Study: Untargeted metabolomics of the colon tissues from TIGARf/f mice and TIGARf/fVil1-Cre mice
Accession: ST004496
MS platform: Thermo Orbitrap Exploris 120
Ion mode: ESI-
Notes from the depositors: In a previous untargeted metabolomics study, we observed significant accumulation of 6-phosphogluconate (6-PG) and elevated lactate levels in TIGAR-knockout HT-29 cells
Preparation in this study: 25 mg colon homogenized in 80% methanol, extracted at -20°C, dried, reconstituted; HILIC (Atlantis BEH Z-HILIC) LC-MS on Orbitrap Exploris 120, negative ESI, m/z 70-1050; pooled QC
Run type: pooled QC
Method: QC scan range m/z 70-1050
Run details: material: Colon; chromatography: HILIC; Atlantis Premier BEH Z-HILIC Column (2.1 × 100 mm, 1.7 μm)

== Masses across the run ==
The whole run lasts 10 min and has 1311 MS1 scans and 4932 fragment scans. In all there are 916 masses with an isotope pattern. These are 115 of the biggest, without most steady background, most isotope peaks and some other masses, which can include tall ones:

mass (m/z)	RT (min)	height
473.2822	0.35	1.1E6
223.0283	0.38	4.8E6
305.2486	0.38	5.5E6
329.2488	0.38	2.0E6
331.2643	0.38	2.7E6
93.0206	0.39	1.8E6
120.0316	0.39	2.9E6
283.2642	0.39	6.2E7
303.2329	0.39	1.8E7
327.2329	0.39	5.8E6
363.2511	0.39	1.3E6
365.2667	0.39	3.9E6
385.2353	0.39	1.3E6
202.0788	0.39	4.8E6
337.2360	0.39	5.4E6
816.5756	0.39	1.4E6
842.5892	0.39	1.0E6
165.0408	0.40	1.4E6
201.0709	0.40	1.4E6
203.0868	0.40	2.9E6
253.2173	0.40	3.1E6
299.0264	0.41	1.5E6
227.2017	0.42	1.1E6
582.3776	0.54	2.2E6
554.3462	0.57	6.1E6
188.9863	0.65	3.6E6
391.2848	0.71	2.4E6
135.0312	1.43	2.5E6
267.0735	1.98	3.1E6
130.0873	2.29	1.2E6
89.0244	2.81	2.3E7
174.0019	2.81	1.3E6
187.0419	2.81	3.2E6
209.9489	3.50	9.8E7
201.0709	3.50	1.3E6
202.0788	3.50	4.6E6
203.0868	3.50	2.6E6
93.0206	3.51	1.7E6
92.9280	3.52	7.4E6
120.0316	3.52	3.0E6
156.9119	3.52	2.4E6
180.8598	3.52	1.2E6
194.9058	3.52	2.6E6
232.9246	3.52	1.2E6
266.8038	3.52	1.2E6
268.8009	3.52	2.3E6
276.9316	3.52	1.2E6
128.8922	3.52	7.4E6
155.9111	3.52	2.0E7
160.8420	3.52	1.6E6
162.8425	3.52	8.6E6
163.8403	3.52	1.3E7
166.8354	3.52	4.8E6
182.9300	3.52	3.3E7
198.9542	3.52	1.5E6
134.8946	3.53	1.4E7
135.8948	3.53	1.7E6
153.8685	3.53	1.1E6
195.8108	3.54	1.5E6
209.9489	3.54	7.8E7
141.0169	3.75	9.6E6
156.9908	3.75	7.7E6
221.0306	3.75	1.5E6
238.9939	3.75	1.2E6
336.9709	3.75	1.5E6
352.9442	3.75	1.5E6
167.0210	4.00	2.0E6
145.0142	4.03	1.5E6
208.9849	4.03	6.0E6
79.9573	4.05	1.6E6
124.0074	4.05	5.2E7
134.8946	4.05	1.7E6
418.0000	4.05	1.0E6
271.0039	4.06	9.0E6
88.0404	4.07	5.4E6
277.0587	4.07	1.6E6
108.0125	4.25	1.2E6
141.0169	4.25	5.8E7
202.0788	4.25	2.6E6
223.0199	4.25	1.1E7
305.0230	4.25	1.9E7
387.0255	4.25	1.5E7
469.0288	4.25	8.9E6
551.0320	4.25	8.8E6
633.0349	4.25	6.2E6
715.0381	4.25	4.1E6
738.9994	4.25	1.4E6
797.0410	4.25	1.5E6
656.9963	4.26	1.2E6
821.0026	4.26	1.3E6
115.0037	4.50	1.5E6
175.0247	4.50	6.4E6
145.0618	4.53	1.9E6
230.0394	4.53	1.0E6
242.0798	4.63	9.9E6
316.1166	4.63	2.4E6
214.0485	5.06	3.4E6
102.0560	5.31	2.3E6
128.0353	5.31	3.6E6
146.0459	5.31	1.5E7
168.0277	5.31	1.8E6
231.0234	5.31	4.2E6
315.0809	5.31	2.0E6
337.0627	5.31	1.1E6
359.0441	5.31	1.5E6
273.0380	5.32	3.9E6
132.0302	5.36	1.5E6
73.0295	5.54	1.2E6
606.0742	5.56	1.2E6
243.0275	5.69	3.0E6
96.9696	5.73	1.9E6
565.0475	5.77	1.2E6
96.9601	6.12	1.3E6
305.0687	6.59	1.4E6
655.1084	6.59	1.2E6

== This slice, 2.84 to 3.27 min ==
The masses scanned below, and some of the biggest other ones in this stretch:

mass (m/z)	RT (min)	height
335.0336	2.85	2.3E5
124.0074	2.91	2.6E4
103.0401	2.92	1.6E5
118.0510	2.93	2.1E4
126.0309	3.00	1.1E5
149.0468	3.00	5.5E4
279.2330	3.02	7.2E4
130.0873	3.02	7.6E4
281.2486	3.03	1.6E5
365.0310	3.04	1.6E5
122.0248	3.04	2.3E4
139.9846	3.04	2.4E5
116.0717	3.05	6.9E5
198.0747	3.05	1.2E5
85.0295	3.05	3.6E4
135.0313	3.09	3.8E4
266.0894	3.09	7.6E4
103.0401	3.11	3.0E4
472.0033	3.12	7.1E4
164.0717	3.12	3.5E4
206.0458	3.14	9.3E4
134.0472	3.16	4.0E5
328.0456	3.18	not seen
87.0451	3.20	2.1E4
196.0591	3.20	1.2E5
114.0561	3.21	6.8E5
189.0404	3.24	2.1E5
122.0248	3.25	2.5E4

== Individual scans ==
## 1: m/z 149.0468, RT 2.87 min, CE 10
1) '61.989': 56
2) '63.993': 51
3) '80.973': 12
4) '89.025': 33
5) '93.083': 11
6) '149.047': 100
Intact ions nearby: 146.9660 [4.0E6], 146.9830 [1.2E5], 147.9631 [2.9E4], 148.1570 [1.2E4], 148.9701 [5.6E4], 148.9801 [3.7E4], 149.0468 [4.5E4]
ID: Tentative composition C6H5N4O-. The spectrum may be mixed.

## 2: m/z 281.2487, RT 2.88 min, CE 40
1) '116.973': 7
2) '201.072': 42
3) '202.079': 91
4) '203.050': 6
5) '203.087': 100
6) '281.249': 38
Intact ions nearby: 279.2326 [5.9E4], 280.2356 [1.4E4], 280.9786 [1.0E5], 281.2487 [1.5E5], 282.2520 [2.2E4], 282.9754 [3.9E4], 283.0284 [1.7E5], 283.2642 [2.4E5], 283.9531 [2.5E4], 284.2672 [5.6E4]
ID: Ion formula C18H33O2-; adduct and structure open. Some main peaks are unassigned, so the spectrum may be mixed.

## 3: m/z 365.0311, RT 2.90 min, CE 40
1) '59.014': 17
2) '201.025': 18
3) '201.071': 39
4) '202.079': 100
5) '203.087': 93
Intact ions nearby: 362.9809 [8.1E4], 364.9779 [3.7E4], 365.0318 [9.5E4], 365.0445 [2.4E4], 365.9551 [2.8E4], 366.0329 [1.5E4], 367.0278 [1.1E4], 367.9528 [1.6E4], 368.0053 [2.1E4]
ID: Ranked ion formulas (unconfirmed): C20H13O3S2- 0.15. By mass alone: 59.014 C2H3O2-.

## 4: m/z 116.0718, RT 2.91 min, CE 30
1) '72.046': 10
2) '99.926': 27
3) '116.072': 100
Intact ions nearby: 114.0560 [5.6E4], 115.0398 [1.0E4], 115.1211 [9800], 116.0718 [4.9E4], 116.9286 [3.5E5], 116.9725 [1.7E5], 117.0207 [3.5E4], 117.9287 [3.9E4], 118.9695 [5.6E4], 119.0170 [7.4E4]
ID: Tentative composition C5H10NO2-.

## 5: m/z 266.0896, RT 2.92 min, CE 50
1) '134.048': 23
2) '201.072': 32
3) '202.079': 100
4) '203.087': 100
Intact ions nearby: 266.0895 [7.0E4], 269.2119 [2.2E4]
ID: Tentative composition C10H12N5O4-. Some main peaks are unassigned, so the spectrum may be mixed.

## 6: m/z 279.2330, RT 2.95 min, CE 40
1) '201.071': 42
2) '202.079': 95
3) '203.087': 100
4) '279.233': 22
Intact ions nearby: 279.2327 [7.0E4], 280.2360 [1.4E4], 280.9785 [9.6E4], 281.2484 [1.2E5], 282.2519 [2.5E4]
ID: Tentative composition C18H31O2-. Some main peaks are unassigned, so the spectrum may be mixed.

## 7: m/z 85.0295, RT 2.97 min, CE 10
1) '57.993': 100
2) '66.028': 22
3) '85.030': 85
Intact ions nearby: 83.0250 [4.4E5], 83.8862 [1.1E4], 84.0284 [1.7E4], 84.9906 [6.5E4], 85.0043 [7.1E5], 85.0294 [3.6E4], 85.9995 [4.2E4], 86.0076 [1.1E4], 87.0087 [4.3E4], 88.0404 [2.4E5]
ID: Ion formula C4H5O2-; adduct and structure open. This ion alone may not settle the call. The spectrum may be mixed.

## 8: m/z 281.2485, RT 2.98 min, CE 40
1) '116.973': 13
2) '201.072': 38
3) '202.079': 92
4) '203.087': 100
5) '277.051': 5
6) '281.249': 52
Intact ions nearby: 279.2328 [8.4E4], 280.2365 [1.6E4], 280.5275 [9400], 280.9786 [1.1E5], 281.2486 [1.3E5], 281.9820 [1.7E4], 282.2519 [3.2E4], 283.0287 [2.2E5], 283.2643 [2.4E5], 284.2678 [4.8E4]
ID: Ion formula C18H33O2-; adduct and structure open. Some main peaks are unassigned, so the spectrum may be mixed.

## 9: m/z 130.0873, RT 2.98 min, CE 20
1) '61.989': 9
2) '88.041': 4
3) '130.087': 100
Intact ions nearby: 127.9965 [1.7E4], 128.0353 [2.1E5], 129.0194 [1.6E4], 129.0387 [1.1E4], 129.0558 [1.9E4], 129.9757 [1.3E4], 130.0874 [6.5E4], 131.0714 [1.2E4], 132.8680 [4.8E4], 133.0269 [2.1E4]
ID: Ion formula C6H12NO2-; adduct and structure open. This scan alone may not settle the call.

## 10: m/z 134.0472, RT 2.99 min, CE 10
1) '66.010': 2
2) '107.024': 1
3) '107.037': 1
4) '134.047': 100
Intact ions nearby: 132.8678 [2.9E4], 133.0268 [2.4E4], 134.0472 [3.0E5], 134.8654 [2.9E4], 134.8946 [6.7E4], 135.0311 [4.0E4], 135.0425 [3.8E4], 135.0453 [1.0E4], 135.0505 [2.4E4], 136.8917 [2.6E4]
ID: Ion formula C5H4N5-; adduct and structure open.
Peak assignments:
107.037: C4H3N4- loss of HCN
134.047: C5H4N5- (precursor)

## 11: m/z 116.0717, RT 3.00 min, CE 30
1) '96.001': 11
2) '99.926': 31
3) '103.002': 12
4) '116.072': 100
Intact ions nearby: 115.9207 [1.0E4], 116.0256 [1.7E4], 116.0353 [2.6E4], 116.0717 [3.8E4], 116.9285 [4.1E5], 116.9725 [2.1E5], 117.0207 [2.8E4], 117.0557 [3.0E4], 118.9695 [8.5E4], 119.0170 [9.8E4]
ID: Tentative composition C5H10NO2-. The spectrum may be mixed.

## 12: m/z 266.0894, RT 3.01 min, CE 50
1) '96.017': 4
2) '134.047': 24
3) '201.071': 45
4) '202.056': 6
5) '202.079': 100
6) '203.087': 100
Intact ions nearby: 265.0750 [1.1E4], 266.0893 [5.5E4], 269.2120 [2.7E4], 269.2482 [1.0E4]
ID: Tentative composition C10H12N5O4-. Some main peaks are unassigned, so the spectrum may be mixed.

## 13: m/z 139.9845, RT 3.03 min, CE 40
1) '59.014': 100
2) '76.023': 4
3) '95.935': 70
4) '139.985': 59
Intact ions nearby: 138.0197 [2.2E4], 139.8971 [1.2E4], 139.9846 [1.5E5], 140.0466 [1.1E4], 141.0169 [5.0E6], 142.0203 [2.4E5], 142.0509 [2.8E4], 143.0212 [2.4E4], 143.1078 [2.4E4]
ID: C2H6NO2S2-; most likely C2H7NO2S2 as [M-H]-. No structure assigned.
Possible structures for C2H7NO2S2 [M-H]- (probability):
[hydroxysulfonothioyl(methyl)amino]methane, CN(C)S(=O)(O)=S: 48%
Thiotaurine, NCCS(=O)(O)=S: 9%
something else: 43%
Peak assignments:
59.014: C2H3O2- loss of H3NS2
76.023: C2H6NS- loss of O2S
139.985: C2H6NO2S2- (precursor)

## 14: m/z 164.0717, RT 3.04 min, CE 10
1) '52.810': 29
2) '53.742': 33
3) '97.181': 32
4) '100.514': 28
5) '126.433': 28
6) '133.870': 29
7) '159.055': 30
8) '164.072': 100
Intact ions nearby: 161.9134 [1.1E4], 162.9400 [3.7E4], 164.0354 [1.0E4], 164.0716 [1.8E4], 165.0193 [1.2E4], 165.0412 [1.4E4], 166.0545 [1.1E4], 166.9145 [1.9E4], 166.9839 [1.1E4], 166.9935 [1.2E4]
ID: Tentative composition C9H10NO2-. This scan alone may not settle the call. Some main peaks are unassigned, so the spectrum may be mixed.

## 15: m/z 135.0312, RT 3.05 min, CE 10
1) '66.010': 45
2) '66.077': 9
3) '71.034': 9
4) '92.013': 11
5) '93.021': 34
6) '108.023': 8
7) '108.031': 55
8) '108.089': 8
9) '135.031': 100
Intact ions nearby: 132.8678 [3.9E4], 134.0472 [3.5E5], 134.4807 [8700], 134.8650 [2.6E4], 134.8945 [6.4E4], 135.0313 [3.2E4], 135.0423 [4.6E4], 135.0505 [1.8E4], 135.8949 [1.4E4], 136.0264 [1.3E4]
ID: Ion formula C5H3N4O-; adduct and structure open. The spectrum may be mixed.

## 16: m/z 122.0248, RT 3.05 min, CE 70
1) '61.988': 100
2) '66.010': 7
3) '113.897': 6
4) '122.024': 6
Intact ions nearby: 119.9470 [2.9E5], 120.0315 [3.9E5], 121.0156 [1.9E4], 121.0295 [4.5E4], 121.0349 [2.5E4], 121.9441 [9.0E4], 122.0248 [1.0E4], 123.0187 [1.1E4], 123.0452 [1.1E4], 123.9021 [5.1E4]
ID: Tentative composition C6H4NO2-. Some main peaks are unassigned, so the spectrum may be mixed. The spectrum may be mixed.

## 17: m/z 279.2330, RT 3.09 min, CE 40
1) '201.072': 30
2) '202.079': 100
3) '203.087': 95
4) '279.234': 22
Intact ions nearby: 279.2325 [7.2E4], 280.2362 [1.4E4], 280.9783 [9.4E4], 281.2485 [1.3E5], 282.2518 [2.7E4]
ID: Tentative composition C18H31O2-. Some main peaks are unassigned, so the spectrum may be mixed.

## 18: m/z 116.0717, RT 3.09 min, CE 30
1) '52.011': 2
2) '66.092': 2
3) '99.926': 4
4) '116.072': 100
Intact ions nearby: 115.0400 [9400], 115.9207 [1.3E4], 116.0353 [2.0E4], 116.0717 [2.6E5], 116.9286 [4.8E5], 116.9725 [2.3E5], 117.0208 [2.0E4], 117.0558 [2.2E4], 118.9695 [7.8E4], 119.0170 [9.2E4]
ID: Ion formula C5H10NO2-; adduct and structure open.

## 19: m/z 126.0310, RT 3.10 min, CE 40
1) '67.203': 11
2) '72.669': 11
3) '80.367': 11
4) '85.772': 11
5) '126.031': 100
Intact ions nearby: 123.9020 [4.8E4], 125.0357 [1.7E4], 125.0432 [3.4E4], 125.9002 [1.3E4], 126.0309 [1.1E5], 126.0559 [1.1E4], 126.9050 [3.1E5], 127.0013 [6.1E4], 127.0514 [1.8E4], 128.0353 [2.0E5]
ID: Tentative composition C4H4N3O2-. This scan alone may not settle the call.

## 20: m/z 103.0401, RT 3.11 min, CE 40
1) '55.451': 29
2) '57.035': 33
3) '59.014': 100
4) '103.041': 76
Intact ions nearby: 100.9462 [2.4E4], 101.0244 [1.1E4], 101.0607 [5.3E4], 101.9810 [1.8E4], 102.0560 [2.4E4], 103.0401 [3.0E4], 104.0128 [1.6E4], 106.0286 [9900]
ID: Ion formula C4H7O3-; adduct and structure open.
Peak assignments:
57.035: C3H5O- loss of CH2O2
59.014: C2H3O2- loss of C2H4O
103.041: C4H7O3- (precursor)

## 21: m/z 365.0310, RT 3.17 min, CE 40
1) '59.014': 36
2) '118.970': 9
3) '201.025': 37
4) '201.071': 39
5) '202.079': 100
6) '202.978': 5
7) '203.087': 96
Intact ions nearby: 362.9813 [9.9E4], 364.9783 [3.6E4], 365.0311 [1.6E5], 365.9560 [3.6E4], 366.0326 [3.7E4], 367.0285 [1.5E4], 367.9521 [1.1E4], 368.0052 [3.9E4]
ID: Ranked ion formulas (unconfirmed): C20H13O3S2- 0.24. By mass alone: 59.014 C2H3O2-.

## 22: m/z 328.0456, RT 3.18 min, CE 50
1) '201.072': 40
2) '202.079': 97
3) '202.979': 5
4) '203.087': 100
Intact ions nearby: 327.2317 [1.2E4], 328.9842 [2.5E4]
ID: Ranked ion formulas (unconfirmed): C16H15BrN3- 0.40.

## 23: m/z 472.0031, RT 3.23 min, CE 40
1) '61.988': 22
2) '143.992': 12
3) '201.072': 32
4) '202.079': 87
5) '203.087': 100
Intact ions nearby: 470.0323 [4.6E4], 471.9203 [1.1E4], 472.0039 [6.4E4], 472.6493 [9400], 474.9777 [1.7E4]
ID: Likely copper adduct ion: CuC14H16N3O10Na-.

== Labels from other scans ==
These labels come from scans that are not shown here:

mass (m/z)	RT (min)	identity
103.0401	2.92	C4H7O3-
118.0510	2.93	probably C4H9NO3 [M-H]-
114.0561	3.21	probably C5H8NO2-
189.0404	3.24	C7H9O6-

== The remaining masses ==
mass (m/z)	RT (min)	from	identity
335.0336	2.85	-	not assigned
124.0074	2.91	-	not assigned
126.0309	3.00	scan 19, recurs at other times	tentatively C4H4N3O2- (perhaps background, or a peak's tail)
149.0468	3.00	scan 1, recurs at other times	tentatively C6H5N4O- (the spectrum may be mixed) (perhaps background, or a peak's tail)
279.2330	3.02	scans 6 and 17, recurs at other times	tentatively C18H31O2- (the spectrum may be mixed) (perhaps background, or a peak's tail)
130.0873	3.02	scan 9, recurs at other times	probably C6H12NO2- (perhaps background, or a peak's tail)
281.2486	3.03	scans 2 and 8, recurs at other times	probably C18H33O2- (the spectrum may be mixed) (perhaps background, or a peak's tail)
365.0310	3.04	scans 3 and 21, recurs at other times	not assigned (perhaps background, or a peak's tail)
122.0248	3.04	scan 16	tentatively C6H4NO2- (the spectrum may be mixed)
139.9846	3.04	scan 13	probably C2H7NO2S2 [M-H]-
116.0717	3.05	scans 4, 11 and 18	tentatively C5H10NO2-
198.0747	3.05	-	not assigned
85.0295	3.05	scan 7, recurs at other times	probably C4H5O2- (the spectrum may be mixed) (perhaps background, or a peak's tail)
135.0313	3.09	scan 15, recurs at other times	C5H3N4O- (the spectrum may be mixed) (perhaps background, or a peak's tail)
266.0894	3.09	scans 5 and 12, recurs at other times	tentatively C10H12N5O4- (the spectrum may be mixed) (perhaps background, or a peak's tail)
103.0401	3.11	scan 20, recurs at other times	C4H7O3- (perhaps background, or a peak's tail)
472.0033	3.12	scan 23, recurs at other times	probably a copper adduct ion (perhaps background, or a peak's tail)
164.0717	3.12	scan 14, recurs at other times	tentatively C9H10NO2- (the spectrum may be mixed) (perhaps background, or a peak's tail)
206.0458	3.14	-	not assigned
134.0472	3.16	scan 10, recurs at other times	C5H4N5- (perhaps background, or a peak's tail)
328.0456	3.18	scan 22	not assigned
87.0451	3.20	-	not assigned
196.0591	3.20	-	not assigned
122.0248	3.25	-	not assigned